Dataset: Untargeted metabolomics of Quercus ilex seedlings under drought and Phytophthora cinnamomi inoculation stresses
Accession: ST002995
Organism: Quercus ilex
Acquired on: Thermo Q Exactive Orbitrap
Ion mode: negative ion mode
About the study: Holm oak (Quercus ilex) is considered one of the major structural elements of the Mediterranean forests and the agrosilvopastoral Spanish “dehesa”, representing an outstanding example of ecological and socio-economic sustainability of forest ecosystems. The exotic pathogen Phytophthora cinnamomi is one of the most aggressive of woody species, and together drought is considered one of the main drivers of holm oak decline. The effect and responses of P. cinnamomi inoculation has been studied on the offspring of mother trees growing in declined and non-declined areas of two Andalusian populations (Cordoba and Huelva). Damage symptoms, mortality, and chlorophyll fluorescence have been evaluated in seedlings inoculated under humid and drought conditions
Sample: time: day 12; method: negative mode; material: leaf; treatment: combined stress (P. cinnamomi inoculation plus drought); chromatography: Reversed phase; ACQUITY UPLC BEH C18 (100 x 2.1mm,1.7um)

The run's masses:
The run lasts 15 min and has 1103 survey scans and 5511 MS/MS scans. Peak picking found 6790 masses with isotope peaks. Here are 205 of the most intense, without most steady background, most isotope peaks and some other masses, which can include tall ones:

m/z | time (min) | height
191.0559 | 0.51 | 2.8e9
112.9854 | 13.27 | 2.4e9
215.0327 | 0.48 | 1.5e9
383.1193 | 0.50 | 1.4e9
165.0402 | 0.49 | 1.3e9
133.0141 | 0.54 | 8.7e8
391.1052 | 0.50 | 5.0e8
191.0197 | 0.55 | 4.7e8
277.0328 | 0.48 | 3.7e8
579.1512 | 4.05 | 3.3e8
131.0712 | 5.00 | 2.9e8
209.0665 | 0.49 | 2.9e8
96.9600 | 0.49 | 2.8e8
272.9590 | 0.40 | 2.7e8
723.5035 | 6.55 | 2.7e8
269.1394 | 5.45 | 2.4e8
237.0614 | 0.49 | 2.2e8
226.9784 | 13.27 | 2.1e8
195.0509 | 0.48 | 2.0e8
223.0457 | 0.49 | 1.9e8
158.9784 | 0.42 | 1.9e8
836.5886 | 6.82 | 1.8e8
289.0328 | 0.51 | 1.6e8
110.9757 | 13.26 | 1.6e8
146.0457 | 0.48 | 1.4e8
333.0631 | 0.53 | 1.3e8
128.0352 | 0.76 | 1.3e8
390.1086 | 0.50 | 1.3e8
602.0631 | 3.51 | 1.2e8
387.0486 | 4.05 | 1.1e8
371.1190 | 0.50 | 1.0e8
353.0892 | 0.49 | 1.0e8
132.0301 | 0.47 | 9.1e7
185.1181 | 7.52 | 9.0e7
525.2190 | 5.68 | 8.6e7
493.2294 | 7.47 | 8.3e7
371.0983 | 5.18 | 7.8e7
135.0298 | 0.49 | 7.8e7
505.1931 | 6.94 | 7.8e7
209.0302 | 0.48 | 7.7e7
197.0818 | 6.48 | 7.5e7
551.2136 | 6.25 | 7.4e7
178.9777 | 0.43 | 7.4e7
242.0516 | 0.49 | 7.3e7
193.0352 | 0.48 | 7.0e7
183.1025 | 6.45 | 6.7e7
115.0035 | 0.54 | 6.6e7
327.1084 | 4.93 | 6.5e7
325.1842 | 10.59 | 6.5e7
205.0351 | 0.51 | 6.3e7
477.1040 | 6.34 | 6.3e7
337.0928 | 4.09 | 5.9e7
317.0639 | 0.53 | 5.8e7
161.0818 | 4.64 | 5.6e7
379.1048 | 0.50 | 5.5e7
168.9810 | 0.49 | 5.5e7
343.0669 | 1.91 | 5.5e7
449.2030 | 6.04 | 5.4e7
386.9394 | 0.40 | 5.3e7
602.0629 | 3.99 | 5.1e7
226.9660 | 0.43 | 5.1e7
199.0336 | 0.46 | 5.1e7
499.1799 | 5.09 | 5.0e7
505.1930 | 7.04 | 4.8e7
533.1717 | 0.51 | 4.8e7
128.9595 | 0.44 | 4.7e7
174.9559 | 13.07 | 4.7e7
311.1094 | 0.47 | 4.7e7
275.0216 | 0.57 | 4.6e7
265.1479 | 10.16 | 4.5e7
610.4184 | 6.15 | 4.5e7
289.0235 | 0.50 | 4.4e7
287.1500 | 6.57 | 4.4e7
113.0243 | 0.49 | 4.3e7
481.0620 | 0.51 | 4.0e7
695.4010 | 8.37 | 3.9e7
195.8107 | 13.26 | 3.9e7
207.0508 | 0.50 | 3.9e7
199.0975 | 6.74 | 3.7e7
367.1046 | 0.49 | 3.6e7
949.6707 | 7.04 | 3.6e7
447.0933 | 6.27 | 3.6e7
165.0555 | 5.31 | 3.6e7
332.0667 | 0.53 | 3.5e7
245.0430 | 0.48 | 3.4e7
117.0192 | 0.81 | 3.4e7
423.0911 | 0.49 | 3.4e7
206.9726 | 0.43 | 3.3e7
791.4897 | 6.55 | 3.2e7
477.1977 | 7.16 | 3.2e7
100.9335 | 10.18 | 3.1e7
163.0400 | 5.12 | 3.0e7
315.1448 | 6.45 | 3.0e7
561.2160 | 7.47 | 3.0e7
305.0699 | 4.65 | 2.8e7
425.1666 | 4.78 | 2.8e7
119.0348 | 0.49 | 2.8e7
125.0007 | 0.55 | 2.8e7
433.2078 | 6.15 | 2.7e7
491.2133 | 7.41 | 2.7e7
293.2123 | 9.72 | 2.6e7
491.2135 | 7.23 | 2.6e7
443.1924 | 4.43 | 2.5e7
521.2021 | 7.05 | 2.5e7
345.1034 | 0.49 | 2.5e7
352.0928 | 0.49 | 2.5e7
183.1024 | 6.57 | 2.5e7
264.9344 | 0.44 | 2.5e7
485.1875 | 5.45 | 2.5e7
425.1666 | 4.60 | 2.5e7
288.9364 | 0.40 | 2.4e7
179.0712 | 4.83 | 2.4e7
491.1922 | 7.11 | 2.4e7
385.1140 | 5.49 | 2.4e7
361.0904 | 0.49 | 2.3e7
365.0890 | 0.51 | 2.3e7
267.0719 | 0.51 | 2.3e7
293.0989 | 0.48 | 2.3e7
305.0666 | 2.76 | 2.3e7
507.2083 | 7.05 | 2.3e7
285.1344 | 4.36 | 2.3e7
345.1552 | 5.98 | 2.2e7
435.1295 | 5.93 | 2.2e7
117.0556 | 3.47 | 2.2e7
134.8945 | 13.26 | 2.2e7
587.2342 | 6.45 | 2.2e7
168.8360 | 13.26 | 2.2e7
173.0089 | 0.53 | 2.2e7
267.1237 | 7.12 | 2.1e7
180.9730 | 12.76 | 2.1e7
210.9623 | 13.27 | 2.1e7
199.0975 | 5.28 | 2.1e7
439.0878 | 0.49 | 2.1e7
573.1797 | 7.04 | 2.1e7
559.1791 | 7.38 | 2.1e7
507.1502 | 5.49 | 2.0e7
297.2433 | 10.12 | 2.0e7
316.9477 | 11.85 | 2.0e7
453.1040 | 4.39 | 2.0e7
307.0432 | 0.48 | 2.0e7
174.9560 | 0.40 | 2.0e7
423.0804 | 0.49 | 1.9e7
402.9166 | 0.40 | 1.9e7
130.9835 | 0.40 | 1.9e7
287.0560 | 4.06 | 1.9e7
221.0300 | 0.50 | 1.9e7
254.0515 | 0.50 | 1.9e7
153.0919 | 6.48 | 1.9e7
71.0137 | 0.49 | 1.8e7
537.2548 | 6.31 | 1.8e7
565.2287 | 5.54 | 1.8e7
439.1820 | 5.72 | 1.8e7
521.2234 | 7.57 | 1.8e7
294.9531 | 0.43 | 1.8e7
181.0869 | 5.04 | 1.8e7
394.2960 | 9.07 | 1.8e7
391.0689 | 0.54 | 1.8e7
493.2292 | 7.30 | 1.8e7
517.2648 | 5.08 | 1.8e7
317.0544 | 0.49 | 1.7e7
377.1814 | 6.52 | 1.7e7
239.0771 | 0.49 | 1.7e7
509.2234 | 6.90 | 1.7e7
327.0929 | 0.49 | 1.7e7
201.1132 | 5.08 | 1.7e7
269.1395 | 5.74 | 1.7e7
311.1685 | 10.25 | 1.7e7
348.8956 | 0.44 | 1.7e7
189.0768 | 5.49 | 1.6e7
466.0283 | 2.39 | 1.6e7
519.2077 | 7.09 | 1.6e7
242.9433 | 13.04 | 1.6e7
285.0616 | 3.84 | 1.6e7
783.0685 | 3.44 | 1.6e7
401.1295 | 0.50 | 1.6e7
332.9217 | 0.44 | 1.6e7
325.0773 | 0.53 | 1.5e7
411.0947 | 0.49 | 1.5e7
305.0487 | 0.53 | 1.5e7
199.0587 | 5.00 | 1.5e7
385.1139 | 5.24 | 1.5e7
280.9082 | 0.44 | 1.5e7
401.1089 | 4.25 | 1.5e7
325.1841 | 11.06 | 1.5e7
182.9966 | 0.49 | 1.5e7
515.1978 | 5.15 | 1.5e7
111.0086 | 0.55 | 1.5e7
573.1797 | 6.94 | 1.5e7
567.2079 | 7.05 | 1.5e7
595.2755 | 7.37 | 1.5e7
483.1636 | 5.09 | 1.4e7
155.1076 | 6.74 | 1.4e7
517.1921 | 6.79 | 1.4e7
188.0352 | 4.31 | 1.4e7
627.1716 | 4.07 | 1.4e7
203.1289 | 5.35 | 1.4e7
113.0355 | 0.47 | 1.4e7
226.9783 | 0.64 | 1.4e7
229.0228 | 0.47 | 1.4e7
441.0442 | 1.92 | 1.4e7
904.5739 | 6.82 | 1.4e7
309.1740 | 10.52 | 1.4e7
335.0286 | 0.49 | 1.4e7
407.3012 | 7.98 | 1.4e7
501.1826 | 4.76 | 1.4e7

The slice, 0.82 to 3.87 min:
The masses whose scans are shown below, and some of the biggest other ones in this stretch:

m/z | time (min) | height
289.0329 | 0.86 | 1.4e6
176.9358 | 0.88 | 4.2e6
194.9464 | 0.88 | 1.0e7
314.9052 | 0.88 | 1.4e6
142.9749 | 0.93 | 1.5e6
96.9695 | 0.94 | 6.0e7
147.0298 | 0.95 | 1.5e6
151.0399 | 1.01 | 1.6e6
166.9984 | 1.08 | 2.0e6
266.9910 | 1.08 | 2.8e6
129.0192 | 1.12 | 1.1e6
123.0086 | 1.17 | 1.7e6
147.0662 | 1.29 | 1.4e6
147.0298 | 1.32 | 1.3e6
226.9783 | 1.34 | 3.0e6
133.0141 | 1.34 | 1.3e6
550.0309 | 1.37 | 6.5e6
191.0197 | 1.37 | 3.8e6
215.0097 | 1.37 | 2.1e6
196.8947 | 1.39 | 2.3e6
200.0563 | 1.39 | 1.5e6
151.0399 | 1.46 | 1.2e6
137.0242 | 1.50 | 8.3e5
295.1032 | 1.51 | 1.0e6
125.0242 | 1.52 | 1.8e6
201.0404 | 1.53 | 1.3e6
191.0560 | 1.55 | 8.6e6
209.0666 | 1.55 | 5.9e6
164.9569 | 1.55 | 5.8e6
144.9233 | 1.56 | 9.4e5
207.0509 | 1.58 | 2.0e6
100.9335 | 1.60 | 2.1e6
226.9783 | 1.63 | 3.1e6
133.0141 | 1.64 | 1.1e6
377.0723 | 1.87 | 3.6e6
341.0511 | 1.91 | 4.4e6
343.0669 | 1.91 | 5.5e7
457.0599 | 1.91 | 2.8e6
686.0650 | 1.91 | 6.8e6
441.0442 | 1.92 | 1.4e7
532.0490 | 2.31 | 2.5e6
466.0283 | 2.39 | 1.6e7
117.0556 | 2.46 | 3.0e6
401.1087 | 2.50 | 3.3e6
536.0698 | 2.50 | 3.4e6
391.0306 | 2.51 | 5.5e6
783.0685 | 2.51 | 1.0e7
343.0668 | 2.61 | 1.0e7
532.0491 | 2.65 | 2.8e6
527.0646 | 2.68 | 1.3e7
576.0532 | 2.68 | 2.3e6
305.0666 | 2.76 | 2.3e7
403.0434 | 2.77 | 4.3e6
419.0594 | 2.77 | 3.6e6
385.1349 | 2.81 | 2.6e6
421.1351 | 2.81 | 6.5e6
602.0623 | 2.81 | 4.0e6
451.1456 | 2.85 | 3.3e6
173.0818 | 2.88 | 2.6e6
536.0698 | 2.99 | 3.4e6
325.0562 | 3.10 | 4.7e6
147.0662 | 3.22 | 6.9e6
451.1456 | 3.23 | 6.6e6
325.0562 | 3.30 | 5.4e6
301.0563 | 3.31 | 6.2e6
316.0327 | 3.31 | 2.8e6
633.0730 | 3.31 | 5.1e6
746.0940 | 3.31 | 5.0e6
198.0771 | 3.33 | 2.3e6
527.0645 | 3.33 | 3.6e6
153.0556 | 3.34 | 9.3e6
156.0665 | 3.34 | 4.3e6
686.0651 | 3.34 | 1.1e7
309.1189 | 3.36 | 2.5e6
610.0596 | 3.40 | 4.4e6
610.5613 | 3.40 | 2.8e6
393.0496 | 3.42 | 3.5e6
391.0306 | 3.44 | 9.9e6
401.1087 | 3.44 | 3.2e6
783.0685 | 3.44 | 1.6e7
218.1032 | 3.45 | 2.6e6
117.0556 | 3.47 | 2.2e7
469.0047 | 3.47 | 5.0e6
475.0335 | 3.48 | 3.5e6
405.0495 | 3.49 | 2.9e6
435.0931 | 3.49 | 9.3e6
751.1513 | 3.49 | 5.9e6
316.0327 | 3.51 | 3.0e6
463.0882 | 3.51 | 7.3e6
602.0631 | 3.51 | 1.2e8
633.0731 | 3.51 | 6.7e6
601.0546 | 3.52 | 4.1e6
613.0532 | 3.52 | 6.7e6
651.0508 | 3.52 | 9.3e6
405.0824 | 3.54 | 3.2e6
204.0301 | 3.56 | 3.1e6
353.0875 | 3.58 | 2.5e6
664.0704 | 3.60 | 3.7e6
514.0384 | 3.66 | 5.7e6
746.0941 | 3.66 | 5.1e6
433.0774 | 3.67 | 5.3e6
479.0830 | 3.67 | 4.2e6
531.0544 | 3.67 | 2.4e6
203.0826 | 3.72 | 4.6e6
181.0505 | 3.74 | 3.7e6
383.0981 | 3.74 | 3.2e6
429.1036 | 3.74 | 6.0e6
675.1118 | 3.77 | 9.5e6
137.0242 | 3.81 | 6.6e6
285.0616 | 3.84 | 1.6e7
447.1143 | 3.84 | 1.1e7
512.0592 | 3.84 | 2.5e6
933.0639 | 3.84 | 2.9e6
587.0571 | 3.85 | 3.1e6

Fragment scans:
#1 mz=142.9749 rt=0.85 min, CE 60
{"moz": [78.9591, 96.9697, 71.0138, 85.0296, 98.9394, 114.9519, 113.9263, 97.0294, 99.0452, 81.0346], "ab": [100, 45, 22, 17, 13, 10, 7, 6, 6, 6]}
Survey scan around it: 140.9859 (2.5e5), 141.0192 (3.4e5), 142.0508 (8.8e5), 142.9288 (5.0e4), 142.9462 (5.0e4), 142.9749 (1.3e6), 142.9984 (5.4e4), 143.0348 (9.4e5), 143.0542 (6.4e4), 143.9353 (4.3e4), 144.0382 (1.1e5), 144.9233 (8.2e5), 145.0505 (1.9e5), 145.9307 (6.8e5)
Ion formula probably CH4O6P-. Confidence 0.87.
Fragment ions: 78.9591 = O3P-; 96.9697 = H2O4P-

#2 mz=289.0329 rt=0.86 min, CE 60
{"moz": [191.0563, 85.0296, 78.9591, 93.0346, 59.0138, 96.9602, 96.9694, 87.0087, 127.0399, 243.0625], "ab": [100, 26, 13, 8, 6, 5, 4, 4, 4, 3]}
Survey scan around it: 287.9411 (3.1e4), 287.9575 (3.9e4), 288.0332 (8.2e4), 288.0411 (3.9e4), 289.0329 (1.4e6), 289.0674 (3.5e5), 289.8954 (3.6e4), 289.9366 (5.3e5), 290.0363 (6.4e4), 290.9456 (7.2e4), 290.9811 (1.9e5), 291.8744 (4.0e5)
Likely formula C7H15O10P ([M-H]-, ion C7H14O10P-). Confidence 0.86.
Chance of each structure for C7H15O10P [M-H]-: O=C(O)C(O)CC(O)C(O)C(O)COP(=O)(O)O (in silico) (0.07); CC(O)(C(=O)O)C(O)C(O)C(O)COP(=O)(O)O (in silico) (0.05); not listed (0.88)
Fragment ions: 59.0138 = C2H3O2-; 78.9591 = O3P-; 85.0296 = C4H5O2-; 87.0087 = C3H3O3-; 93.0346 = C6H5O-; 96.9694 = H2O4P-; 127.0399 = C6H7O3-; 191.0563 = C7H11O6-

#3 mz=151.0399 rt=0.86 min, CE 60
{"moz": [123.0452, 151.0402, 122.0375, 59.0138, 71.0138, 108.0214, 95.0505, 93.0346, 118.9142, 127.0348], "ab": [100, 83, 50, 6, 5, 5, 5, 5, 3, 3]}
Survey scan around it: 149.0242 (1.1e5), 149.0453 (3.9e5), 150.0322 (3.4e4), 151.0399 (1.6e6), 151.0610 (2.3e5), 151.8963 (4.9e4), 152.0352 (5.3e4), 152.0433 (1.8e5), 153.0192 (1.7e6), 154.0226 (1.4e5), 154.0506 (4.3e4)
Composition C8H7O3-; not identified further. Confidence 1.00.
Fragment ions: 59.0138 = C2H3O2-; 71.0138 = C3H3O2-; 93.0346 = C6H5O-; 95.0505 = C6H7O-; 122.0375 = C7H6O2-•; 123.0452 = C7H7O2-; 151.0402 = C8H7O3- (precursor)

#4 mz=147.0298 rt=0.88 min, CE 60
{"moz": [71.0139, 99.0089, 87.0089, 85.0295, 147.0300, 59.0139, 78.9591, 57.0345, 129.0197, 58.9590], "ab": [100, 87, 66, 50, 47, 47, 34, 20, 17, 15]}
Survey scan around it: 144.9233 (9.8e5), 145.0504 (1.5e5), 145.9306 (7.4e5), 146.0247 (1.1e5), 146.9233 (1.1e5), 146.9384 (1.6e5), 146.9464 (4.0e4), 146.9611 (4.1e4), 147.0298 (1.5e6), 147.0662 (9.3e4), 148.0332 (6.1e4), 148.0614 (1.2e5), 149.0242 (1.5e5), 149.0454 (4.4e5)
Composition C5H7O5-; not identified further. Confidence 1.00.
Fragment ions: 57.0345 = C3H5O-; 59.0139 = C2H3O2-; 71.0139 = C3H3O2-; 85.0295 = C4H5O2-; 87.0089 = C3H3O3-; 99.0089 = C4H3O3-; 129.0197 = C5H5O4-; 147.0300 = C5H7O5- (precursor)

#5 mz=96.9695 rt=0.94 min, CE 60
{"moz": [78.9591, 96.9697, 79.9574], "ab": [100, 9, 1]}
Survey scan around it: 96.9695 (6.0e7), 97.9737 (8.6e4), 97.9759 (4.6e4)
Composition H2O4P-; not identified further. May be an in-source fragment. Confidence 0.92.
Fragment ions: 78.9591 = O3P-; 96.9697 = H2O4P- (precursor)

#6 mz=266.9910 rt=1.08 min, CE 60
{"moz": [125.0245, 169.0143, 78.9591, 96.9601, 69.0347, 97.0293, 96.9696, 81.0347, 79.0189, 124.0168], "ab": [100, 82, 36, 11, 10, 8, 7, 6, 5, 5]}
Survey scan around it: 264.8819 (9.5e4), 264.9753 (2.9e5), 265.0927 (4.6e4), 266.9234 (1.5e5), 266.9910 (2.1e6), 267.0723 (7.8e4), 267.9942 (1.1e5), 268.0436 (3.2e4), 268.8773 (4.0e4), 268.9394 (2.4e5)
Formula only (level 4): C7H9O9P, [M-H]-.
Fragment ions: 69.0347 = C4H5O-; 78.9591 = O3P-; 79.0189 = C5H3O-; 81.0347 = C5H5O-; 96.9696 = H2O4P-; 97.0293 = C5H5O2-; 125.0245 = C6H5O3-; 169.0143 = C7H5O5-

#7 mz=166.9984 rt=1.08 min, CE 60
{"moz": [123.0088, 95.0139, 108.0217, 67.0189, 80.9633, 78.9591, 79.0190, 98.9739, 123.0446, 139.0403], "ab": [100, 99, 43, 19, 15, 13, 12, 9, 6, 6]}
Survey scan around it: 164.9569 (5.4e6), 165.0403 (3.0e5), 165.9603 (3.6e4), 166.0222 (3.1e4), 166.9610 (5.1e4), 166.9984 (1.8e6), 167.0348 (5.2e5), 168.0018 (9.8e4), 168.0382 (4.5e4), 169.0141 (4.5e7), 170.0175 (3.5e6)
Likely formula C7H4O5 ([M-H]-, ion C7H3O5-). Confidence 0.95.
Chance of each structure for C7H4O5 [M-H]-: O=C(O)C1=CC(=O)C(=O)C(O)=C1 (0.10); O=C(O)C1=CC(=O)C(O)=CC1=O (in silico) (0.05); 3-(2,5-dioxofuran-3-yl)prop-2-enoic acid, O=C(O)C=CC1=CC(=O)OC1=O (0.04); O=C(O)C1=CC(=O)C2OC2C1=O (in silico) (0.03); not listed (0.78)
Fragment ions: 67.0189 = C4H3O-; 79.0190 = C5H3O-; 95.0139 = C5H3O2-

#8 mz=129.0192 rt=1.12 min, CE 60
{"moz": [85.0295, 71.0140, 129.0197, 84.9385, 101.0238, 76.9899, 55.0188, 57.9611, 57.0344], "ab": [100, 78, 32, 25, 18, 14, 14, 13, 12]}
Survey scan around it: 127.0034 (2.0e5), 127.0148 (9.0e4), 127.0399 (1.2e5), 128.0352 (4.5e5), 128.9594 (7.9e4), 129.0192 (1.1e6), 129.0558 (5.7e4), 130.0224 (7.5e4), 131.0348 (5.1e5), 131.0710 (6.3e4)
Composition C5H5O4-; not identified further. Confidence 1.00.
Fragment ions: 55.0188 = C3H3O-; 57.0344 = C3H5O-; 71.0140 = C3H3O2-; 85.0295 = C4H5O2-; 101.0238 = C4H5O3-; 129.0197 = C5H5O4- (precursor)

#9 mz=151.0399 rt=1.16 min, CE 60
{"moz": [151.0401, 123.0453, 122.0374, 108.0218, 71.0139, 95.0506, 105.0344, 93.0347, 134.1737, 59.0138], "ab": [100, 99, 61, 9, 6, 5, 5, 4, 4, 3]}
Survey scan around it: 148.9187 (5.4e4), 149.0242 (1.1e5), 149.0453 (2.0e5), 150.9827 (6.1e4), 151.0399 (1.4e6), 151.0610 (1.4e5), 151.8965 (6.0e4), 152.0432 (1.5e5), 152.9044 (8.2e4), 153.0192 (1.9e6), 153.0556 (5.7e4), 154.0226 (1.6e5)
Composition C8H7O3-; not identified further. Confidence 1.00.
Fragment ions: 71.0139 = C3H3O2-; 93.0347 = C6H5O-; 95.0506 = C6H7O-; 105.0344 = C7H5O-; 122.0374 = C7H6O2-•; 123.0453 = C7H7O2-; 151.0401 = C8H7O3- (precursor)

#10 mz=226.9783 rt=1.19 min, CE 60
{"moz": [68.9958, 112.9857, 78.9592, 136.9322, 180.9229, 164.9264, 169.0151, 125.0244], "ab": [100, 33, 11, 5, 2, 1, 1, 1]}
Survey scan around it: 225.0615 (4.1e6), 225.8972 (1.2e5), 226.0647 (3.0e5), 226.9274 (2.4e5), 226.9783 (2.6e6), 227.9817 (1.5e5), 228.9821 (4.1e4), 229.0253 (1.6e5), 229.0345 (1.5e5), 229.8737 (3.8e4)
Composition C4HF6O4-; not identified further. Confidence 0.98. Class: Carboxylic acids and derivatives.
Fragment ions: 68.9958 = CF3-; 112.9857 = C2F3O2-

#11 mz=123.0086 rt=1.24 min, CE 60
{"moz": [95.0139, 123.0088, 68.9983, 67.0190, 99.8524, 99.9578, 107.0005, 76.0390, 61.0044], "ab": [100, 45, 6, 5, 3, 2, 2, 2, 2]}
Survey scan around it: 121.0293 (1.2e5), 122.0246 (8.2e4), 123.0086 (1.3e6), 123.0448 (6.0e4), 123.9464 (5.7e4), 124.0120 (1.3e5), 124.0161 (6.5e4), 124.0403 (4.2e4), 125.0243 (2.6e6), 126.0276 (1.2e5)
Likely formula C6H4O3 ([M-H]-, ion C6H3O3-). Confidence 0.98.
Chance of each structure for C6H4O3 [M-H]-: O=C1C=CC(O)=CC1=O (in silico) (0.11); cyclohex-4-ene-1,2,3-trione, O=C1C=CCC(=O)C1=O (0.03); not listed (0.86)
Fragment ions: 67.0190 = C4H3O-; 68.9983 = C3HO2-; 95.0139 = C5H3O2-; 123.0088 = C6H3O3- (precursor)

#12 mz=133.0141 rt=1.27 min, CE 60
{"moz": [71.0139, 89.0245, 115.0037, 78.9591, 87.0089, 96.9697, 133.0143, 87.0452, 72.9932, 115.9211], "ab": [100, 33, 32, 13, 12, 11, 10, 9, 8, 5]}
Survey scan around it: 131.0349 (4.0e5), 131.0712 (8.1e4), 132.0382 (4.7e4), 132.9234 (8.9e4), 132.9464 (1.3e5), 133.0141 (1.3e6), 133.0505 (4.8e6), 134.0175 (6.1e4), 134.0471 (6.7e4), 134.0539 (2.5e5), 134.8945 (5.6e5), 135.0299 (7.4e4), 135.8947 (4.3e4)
C4H6O5, [M-H]-: Malic acid or an isomer (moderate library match). O=C(O)CC(O)C(=O)O. Class: Hydroxy acids and derivatives.
Fragment ions: 71.0139 = C3H3O2-; 72.9932 = C2HO3-; 87.0089 = C3H3O3-; 89.0245 = C3H5O3-; 115.0037 = C4H3O4-; 133.0143 = C4H5O5- (precursor)

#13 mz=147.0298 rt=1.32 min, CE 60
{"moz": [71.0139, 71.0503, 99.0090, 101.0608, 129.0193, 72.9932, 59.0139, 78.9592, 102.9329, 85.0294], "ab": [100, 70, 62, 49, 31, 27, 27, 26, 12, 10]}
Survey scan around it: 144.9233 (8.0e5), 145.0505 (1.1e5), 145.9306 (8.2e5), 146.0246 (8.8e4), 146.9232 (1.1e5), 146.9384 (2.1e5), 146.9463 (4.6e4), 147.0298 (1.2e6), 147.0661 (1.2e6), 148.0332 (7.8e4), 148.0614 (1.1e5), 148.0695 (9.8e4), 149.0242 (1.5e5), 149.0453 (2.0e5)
Composition C5H7O5-; not identified further. Confidence 1.00.
Fragment ions: 59.0139 = C2H3O2-; 71.0139 = C3H3O2-; 72.9932 = C2HO3-; 85.0294 = C4H5O2-; 99.0090 = C4H3O3-; 129.0193 = C5H5O4-

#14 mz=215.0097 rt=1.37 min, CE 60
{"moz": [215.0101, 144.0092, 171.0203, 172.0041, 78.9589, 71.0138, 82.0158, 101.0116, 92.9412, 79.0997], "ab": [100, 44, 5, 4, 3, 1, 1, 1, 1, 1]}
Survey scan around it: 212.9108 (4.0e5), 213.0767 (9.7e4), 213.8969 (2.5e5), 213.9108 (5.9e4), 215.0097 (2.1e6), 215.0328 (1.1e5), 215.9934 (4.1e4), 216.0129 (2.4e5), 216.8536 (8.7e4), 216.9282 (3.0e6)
Likely formula C10H4N2O4 ([M-H]-, ion C10H3N2O4-). Confidence 0.99.
Chance of each structure for C10H4N2O4 [M-H]-: pyrrolo[3,4-f]isoindole-1,3,5,7-tetrone, O=c1[nH]c(=O)c2cc3c(=O)[nH]c(=O)c3cc12 (0.49); pyrrolo[3,4-e]isoindole-1,3,6,8-tetrone, O=c1[nH]c(=O)c2c1ccc1c(=O)[nH]c(=O)c12 (0.11); 3,5-diiminofuro[3,4-f][2]benzofuran-1,7-dione, N=c1oc(=O)c2cc3c(=O)oc(=N)c3cc12 (0.04); not listed (0.36)

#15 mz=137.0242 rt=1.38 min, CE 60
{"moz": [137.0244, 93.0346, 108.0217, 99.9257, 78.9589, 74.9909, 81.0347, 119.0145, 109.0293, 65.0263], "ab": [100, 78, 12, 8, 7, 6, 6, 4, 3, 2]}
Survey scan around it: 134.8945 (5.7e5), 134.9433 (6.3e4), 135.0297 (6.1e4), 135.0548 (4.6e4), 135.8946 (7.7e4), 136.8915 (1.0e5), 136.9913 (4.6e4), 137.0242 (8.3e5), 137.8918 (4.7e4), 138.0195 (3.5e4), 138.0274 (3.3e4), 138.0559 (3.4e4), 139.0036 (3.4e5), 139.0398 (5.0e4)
Composition C7H5O3-; not identified further. Confidence 1.00. Class: Benzene and substituted derivatives.
Fragment ions: 81.0347 = C5H5O-; 93.0346 = C6H5O-; 108.0217 = C6H4O2-•; 137.0244 = C7H5O3- (precursor)

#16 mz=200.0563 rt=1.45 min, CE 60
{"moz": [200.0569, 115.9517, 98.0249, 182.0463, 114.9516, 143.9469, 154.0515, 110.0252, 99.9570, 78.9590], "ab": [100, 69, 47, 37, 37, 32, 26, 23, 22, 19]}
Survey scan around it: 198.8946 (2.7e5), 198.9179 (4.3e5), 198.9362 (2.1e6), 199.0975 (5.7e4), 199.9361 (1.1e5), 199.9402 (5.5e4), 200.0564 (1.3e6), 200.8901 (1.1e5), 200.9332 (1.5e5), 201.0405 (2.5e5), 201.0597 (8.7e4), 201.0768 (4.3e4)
Ion formula probably C8H10NO5-.

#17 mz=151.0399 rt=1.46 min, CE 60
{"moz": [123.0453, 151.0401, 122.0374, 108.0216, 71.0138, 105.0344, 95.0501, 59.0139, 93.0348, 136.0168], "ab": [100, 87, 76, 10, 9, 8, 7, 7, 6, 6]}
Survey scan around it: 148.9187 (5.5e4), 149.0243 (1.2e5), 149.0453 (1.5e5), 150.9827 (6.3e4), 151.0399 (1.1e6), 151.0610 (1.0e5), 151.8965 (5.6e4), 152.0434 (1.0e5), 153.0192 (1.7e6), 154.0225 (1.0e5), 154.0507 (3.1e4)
Composition C8H7O3-; not identified further. Confidence 1.00.
Fragment ions: 59.0139 = C2H3O2-; 71.0138 = C3H3O2-; 93.0348 = C6H5O-; 95.0501 = C6H7O-; 105.0344 = C7H5O-; 108.0216 = C6H4O2-•; 122.0374 = C7H6O2-•; 123.0453 = C7H7O2-; 151.0401 = C8H7O3- (precursor)

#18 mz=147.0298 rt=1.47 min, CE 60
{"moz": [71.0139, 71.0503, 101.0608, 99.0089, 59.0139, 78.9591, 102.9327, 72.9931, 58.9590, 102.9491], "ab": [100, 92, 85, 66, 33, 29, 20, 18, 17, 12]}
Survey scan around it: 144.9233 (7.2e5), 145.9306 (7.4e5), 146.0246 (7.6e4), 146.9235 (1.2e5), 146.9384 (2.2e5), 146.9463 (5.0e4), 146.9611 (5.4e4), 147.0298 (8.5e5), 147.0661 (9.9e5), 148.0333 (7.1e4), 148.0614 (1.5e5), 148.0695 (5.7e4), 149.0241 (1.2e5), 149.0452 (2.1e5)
Composition C5H7O5-; not identified further. Confidence 1.00.
Fragment ions: 59.0139 = C2H3O2-; 71.0139 = C3H3O2-; 72.9931 = C2HO3-; 99.0089 = C4H3O3-

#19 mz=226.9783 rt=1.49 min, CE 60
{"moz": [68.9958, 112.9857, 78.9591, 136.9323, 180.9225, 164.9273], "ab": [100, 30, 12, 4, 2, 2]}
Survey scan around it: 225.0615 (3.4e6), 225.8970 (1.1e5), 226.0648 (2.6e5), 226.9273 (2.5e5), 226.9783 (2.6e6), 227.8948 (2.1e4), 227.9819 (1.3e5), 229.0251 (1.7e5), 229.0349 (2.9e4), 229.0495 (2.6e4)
Composition C4HF6O4-; not identified further. Confidence 0.98. Class: Carboxylic acids and derivatives.
Fragment ions: 68.9958 = CF3-; 112.9857 = C2F3O2-

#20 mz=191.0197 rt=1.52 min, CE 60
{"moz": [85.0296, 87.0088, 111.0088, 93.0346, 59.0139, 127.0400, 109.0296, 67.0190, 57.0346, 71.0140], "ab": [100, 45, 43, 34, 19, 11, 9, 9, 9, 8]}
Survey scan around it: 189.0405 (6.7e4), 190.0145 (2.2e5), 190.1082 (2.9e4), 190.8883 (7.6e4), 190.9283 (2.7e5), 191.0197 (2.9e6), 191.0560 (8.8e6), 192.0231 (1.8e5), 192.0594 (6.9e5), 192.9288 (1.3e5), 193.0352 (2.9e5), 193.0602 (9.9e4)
Formula C6H8O7, ion [M-H]-. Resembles Citric acid (O=C(O)CC(O)(CC(=O)O)C(=O)O) but not peak for peak; possibly an isomer.
Fragment ions: 57.0346 = C3H5O-; 59.0139 = C2H3O2-; 67.0190 = C4H3O-; 85.0296 = C4H5O2-; 87.0088 = C3H3O3-; 111.0088 = C5H3O3-

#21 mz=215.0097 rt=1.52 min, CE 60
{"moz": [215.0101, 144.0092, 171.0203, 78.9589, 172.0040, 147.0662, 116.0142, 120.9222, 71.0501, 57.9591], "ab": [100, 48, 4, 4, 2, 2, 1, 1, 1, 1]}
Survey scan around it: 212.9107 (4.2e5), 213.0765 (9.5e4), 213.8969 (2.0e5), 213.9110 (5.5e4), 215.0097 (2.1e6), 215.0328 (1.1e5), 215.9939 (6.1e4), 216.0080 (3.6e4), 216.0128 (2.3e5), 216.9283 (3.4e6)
Likely formula C10H4N2O4 ([M-H]-, ion C10H3N2O4-). Confidence 0.99.
Chance of each structure for C10H4N2O4 [M-H]-: pyrrolo[3,4-f]isoindole-1,3,5,7-tetrone, O=c1[nH]c(=O)c2cc3c(=O)[nH]c(=O)c3cc12 (0.49); pyrrolo[3,4-e]isoindole-1,3,6,8-tetrone, O=c1[nH]c(=O)c2c1ccc1c(=O)[nH]c(=O)c12 (0.11); 3,5-diiminofuro[3,4-f][2]benzofuran-1,7-dione, N=c1oc(=O)c2cc3c(=O)oc(=N)c3cc12 (0.04); not listed (0.36)

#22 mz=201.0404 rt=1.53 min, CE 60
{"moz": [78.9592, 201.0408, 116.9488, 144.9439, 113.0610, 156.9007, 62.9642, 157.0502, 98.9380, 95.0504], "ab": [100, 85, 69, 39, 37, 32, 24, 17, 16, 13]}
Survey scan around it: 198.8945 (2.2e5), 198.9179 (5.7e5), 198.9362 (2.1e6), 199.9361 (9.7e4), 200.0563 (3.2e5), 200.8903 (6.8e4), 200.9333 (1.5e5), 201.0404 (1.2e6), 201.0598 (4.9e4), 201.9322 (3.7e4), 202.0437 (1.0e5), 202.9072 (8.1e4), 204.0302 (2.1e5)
Likely formula C8H10O6 ([M-H]-, ion C8H9O6-). Much of the strong signal is not assigned to this ion.

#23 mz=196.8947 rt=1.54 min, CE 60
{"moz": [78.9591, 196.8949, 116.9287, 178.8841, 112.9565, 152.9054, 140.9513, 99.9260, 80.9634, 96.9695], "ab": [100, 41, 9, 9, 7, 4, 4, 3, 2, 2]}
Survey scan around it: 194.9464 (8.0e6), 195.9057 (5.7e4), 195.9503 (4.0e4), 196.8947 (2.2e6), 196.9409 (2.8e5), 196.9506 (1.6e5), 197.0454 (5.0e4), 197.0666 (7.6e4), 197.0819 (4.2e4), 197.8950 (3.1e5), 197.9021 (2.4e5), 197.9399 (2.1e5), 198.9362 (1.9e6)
Likely inorganic or metal-containing ion. Confidence 0.80.

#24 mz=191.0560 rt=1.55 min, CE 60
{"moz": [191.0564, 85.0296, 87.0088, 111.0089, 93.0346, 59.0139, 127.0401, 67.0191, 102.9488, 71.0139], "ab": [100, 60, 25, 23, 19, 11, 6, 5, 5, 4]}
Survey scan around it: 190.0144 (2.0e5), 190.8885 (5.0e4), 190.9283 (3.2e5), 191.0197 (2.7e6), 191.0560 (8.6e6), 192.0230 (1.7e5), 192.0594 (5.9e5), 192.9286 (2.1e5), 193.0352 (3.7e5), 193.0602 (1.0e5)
Putatively Quinic acid (C7H12O6, [M-H]-): OC(=O)C1(O)CC(O)C(O)C(O)C1. (Organic oxygen compounds > Organooxygen compounds).
Fragment ions: 59.0139 = C2H3O2- acetate or sugar cross-ring ion; 67.0191 = C4H3O-; 71.0139 = C3H3O2-; 85.0296 = C4H5O2-; 87.0088 = C3H3O3-; 93.0346 = C6H5O-; 127.0401 = C6H7O3-; 191.0564 = C7H11O6- (precursor)

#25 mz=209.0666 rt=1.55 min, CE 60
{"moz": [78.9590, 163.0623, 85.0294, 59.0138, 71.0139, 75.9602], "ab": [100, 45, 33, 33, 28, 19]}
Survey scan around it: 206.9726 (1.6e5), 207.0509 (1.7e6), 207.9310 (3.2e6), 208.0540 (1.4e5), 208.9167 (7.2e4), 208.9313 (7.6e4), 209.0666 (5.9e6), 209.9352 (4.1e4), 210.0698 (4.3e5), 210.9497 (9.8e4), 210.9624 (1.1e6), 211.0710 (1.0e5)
Composition C7H13O7-; not identified further. This scan alone may not settle the call.

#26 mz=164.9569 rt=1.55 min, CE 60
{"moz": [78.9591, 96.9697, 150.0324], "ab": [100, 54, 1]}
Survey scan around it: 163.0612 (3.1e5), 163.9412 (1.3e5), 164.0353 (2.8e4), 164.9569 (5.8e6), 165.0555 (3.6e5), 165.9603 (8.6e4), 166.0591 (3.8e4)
Likely formula CH5O6P ([M+Na-2H]-, ion CH3NaO6P-). This ion alone may not settle the call. Confidence 0.75.
Fragment ions: 78.9591 = O3P-; 96.9697 = H2O4P-

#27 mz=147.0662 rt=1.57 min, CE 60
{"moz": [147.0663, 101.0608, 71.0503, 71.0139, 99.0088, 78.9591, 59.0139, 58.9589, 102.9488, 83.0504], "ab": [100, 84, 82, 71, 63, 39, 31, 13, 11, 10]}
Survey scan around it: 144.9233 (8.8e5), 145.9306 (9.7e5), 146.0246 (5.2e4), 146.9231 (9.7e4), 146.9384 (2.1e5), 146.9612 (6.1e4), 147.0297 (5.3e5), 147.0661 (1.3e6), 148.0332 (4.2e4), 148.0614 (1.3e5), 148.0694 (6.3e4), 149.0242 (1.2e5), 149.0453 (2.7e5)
Composition C6H11O4-; not identified further. Confidence 1.00.
Fragment ions: 59.0139 = C2H3O2-; 71.0139 = C3H3O2-; 71.0503 = C4H7O-; 83.0504 = C5H7O-; 99.0088 = C4H3O3-; 101.0608 = C5H9O2-; 147.0663 = C6H11O4- (precursor)

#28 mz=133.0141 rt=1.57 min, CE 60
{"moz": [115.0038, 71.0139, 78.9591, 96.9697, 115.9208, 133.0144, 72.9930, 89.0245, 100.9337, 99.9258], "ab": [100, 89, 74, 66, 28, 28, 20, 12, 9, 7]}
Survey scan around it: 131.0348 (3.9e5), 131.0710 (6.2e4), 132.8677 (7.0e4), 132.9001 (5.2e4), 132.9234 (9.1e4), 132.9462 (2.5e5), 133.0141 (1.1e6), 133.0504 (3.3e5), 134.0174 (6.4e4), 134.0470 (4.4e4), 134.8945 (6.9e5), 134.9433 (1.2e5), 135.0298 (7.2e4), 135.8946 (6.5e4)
Composition C4H5O5-; not identified further. Confidence 1.00.
Fragment ions: 71.0139 = C3H3O2-; 72.9930 = C2HO3-; 89.0245 = C3H5O3-; 115.0038 = C4H3O4-; 133.0144 = C4H5O5- (precursor)

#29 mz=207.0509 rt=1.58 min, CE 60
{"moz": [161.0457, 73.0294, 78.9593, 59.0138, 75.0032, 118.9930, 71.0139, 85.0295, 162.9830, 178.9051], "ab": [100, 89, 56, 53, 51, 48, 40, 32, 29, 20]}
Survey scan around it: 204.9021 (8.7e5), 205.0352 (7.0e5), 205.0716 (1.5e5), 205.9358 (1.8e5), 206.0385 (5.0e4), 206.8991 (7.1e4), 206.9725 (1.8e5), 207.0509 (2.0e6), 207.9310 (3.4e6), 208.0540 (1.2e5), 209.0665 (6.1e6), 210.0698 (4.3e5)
Composition C7H11O7-; not identified further. Confidence 1.00.
Fragment ions: 59.0138 = C2H3O2-; 71.0139 = C3H3O2-; 73.0294 = C3H5O2-; 85.0295 = C4H5O2-; 161.0457 = C6H9O5-

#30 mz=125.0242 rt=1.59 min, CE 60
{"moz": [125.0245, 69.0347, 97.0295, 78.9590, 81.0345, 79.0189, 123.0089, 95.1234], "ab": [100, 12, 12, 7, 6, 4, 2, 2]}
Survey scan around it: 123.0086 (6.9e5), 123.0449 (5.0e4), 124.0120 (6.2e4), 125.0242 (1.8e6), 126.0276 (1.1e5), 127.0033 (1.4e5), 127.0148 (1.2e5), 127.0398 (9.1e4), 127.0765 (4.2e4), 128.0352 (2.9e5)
Composition C6H5O3-; not identified further. Confidence 1.00. Class: Phenols.
Fragment ions: 69.0347 = C4H5O-; 79.0189 = C5H3O-; 81.0345 = C5H5O-; 97.0295 = C5H5O2-; 125.0245 = C6H5O3- (precursor)

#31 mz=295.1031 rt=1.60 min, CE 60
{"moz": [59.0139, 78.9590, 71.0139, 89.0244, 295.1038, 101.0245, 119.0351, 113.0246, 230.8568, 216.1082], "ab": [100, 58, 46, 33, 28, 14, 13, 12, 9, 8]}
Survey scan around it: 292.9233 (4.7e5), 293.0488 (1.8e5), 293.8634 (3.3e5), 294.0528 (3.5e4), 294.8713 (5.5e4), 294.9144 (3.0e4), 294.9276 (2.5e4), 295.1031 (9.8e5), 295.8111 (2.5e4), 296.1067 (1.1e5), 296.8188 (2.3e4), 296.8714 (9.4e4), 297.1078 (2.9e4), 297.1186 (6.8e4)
Likely formula C11H20O9 ([M-H]-, ion C11H19O9-). Confidence 0.94.
Fragment ions: 59.0139 = C2H3O2-; 71.0139 = C3H3O2-; 89.0244 = C3H5O3-; 101.0245 = C4H5O3-; 113.0246 = C5H5O3-; 119.0351 = C4H7O4-; 295.1038 = C11H19O9- (precursor)

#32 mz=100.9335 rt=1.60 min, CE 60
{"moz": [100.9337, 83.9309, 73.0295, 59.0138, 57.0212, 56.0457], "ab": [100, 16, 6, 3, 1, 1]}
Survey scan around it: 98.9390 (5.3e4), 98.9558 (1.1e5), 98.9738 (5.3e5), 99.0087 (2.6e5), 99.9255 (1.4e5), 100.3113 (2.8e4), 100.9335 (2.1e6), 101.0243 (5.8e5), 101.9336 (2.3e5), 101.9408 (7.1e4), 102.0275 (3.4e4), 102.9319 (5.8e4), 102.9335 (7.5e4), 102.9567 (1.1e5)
No confident formula. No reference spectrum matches.

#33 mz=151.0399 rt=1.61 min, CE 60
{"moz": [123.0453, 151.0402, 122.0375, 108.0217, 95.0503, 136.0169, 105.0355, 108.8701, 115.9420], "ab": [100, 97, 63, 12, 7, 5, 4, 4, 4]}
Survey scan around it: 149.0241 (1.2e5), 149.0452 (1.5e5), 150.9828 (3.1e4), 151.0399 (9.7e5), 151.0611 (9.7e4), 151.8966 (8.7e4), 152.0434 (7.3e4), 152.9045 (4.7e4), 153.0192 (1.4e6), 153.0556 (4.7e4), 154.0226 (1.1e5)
Composition C8H7O3-; not identified further. Confidence 1.00.
Fragment ions: 95.0503 = C6H7O-; 105.0355 = C7H5O-; 108.0217 = C6H4O2-•; 122.0375 = C7H6O2-•; 123.0453 = C7H7O2-; 151.0402 = C8H7O3- (precursor)

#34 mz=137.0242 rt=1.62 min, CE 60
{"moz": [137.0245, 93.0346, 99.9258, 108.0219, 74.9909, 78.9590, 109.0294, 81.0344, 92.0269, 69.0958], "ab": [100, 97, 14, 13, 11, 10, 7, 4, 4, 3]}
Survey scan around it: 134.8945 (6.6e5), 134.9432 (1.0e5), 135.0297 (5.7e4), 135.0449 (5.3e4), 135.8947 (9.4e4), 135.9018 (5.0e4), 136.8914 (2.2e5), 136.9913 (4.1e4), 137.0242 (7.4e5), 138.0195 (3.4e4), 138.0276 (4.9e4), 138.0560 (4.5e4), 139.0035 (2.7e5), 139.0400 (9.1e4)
Composition C7H5O3-; not identified further. Confidence 1.00.
Fragment ions: 81.0344 = C5H5O-; 93.0346 = C6H5O-; 108.0219 = C6H4O2-•; 109.0294 = C6H5O2-; 137.0245 = C7H5O3- (precursor)

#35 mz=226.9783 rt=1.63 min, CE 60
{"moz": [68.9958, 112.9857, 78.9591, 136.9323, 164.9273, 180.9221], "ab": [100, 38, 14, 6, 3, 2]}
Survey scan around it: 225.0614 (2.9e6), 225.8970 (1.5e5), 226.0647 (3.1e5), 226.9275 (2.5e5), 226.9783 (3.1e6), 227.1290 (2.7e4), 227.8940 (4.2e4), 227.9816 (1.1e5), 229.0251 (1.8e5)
Composition C4HF6O4-; not identified further. Confidence 0.98. Class: Carboxylic acids and derivatives.
Fragment ions: 68.9958 = CF3-; 112.9857 = C2F3O2-

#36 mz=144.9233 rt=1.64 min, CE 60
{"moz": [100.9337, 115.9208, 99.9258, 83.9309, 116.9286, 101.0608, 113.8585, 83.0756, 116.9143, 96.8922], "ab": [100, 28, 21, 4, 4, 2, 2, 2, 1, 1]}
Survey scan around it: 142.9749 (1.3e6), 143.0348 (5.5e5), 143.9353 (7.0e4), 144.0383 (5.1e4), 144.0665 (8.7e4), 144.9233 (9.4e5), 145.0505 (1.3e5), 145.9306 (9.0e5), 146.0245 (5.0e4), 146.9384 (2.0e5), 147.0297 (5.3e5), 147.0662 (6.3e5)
Likely inorganic or metal-containing ion. Confidence 0.80.

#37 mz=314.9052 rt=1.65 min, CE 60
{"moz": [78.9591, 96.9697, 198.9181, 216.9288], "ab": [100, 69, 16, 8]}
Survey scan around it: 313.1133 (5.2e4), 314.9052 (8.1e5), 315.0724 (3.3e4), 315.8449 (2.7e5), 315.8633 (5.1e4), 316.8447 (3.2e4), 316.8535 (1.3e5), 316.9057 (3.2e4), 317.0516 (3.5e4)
Likely inorganic or metal-containing ion. Confidence 0.80.

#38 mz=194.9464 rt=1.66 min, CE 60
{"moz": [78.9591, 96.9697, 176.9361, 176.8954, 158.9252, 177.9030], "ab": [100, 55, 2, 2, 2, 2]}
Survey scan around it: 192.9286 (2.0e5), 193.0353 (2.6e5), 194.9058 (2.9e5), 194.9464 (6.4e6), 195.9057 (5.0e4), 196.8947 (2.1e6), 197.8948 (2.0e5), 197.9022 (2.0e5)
Likely inorganic or metal-containing ion. Confidence 0.80.

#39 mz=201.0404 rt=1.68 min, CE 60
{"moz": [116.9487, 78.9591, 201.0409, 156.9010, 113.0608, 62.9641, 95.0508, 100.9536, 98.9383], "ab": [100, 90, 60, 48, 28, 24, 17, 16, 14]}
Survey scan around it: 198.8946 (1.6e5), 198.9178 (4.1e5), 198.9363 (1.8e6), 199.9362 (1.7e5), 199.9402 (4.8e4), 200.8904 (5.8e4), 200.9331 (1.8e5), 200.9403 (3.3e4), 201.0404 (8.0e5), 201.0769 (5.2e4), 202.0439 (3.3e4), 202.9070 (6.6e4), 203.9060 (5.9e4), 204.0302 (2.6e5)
Likely formula C8H10O6 ([M-H]-, ion C8H9O6-). Much of the strong signal is not assigned to this ion.

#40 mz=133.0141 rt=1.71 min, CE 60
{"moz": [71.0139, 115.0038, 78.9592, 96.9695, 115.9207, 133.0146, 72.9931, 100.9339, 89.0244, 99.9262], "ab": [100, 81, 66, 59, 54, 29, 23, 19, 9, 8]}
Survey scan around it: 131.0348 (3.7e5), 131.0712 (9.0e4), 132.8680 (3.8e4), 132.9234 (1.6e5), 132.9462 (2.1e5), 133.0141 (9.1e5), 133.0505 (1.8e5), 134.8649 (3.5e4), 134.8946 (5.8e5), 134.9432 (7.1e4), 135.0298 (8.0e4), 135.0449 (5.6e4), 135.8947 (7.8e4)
Composition C4H5O5-; not identified further. Confidence 1.00.
Fragment ions: 71.0139 = C3H3O2-; 72.9931 = C2HO3-; 89.0244 = C3H5O3-; 115.0038 = C4H3O4-; 133.0146 = C4H5O5- (precursor)

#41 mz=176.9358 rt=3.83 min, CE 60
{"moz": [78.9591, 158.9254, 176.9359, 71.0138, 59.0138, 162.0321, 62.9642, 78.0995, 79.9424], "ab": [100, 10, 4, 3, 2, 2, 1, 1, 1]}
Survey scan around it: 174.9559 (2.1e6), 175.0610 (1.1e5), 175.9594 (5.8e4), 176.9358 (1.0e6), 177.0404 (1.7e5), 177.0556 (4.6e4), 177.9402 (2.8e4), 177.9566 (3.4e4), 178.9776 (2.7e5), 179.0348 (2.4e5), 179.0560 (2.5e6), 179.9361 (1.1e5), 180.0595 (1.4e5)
Neutral losses: H2O to 158.9254, H3PO4 to 78.9591. No confident formula. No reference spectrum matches.

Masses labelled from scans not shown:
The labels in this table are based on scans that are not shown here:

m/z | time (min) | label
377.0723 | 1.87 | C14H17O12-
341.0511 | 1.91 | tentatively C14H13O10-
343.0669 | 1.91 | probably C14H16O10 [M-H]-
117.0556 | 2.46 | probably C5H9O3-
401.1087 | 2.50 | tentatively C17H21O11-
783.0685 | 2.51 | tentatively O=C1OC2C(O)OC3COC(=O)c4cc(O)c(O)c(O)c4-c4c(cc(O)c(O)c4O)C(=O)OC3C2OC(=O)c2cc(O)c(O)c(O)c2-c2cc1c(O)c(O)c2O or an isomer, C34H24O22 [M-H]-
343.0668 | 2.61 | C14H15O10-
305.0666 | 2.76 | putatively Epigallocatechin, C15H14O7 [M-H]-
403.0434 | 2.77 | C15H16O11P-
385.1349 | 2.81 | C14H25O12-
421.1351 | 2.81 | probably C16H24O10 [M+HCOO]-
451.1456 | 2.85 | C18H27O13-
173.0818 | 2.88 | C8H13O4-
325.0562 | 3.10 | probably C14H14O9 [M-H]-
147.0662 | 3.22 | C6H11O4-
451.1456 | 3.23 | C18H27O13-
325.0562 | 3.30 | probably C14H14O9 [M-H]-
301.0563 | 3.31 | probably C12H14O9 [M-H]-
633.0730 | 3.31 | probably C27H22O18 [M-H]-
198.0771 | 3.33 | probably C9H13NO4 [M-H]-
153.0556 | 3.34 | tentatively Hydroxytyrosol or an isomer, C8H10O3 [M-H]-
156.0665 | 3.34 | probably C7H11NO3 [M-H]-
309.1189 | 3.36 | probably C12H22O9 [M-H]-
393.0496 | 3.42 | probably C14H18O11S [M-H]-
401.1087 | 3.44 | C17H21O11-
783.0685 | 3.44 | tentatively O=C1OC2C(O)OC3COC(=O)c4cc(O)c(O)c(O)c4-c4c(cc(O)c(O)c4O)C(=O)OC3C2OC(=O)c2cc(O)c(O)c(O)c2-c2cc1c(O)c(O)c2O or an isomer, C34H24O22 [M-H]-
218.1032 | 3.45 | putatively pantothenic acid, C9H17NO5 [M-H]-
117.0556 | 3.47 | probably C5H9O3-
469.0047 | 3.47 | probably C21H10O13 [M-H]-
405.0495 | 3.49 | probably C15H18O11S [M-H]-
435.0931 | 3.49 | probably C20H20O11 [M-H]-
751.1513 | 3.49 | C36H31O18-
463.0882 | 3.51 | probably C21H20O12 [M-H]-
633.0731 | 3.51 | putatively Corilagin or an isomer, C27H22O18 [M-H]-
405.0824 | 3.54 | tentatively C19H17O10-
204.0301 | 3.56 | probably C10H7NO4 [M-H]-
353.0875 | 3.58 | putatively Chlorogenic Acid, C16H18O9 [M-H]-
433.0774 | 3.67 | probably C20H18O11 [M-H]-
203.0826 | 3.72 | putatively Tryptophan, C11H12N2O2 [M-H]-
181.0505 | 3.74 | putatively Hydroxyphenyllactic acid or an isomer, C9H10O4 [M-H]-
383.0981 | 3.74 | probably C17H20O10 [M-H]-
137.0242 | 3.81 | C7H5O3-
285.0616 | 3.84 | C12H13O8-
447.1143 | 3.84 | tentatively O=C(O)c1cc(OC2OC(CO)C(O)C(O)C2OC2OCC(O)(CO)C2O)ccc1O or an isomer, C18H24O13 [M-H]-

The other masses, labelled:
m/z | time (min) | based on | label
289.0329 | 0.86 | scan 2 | probably C7H15O10P [M-H]-
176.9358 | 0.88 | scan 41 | no label
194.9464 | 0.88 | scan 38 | probably an inorganic or metal-containing ion
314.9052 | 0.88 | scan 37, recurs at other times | probably an inorganic or metal-containing ion (perhaps background, or a peak's tail)
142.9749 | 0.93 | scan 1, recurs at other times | tentatively CH4O6P- (perhaps background, or a peak's tail)
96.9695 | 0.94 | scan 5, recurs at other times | probably H2O4P- (perhaps background, or a peak's tail)
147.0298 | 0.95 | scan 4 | C5H7O5-
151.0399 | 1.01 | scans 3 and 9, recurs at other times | C8H7O3- (perhaps background, or a peak's tail)
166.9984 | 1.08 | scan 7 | probably C7H4O5 [M-H]-
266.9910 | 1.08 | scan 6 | probably C7H9O9P [M-H]-
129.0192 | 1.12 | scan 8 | C5H5O4-
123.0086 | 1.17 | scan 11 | probably C6H4O3 [M-H]-
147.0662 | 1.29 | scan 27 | C6H11O4-
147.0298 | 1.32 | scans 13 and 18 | C5H7O5-
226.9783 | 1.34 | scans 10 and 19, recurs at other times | C4HF6O4- (perhaps background, or a peak's tail)
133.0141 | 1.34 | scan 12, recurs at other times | tentatively Malic acid or an isomer, C4H6O5 [M-H]- (perhaps background, or a peak's tail)
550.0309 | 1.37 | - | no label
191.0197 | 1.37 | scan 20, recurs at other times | tentatively Citric acid or an isomer, C6H8O7 [M-H]- (perhaps background, or a peak's tail)
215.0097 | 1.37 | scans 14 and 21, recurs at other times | probably C10H4N2O4 [M-H]- (perhaps background, or a peak's tail)
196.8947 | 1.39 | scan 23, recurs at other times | probably an inorganic or metal-containing ion (perhaps background, or a peak's tail)
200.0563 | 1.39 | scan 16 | tentatively C8H10NO5-
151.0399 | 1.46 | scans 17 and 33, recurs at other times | C8H7O3- (perhaps background, or a peak's tail)
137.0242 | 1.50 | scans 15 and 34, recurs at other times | C7H5O3- (perhaps background, or a peak's tail)
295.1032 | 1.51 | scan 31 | probably C11H20O9 [M-H]-
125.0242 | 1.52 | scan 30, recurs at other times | C6H5O3- (perhaps background, or a peak's tail)
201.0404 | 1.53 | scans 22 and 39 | probably C8H10O6 [M-H]- (the spectrum may be mixed)
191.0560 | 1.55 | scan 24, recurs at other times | putatively Quinic acid, C7H12O6 [M-H]- (perhaps background, or a peak's tail)
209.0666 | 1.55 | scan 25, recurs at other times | probably C7H13O7- (perhaps background, or a peak's tail)
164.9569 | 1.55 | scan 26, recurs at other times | probably CH5O6P [M+Na-2H]- (perhaps background, or a peak's tail)
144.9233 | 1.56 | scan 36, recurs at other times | probably an inorganic or metal-containing ion (perhaps background, or a peak's tail)
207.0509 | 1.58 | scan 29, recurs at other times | C7H11O7- (perhaps background, or a peak's tail)
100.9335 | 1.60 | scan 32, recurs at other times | no label (perhaps background, or a peak's tail)
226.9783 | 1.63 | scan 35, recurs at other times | C4HF6O4- (perhaps background, or a peak's tail)
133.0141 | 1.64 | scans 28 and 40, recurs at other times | C4H5O5- (perhaps background, or a peak's tail)
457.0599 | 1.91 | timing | probably [M+CF3COO]- of the molecule that gives 343.0669 (C14H16O10)
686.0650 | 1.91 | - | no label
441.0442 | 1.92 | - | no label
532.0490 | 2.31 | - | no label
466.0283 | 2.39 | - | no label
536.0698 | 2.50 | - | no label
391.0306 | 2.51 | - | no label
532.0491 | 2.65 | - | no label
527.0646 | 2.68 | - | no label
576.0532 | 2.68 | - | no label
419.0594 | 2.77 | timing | probably [M+CF3COO]- of the molecule that gives 305.0666 (putatively Epigallocatechin)
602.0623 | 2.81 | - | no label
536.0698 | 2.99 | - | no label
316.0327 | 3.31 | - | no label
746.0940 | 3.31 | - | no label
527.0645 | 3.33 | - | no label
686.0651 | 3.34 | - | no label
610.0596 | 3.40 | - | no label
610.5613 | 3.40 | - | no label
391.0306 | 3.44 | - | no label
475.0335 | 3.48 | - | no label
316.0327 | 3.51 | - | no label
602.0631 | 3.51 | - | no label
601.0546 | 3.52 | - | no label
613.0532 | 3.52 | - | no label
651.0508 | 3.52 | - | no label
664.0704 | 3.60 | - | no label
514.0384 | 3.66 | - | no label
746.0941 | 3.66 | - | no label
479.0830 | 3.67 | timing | probably [M+HCOO]- of the molecule that gives 433.0774 (C20H18O11)
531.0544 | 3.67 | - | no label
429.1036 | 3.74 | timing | probably [M+HCOO]- of the molecule that gives 383.0981 (C17H20O10)
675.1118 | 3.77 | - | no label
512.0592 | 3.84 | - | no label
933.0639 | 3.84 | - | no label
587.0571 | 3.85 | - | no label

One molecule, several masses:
- At 1.91 min, 2 masses probably come from one molecule, C14H16O10: 343.0669 [M-H]- and 457.0599 [M+CF3COO]-.
- At 2.76 min, 2 masses probably come from one molecule, putatively Epigallocatechin (C15H14O7): 305.0666 [M-H]- and 419.0594 [M+CF3COO]-.
- At 3.67 min, 2 masses probably come from one molecule, C20H18O11: 433.0774 [M-H]- and 479.0830 [M+HCOO]-.
- At 3.74 min, 2 masses probably come from one molecule, C17H20O10: 383.0981 [M-H]- and 429.1036 [M+HCOO]-.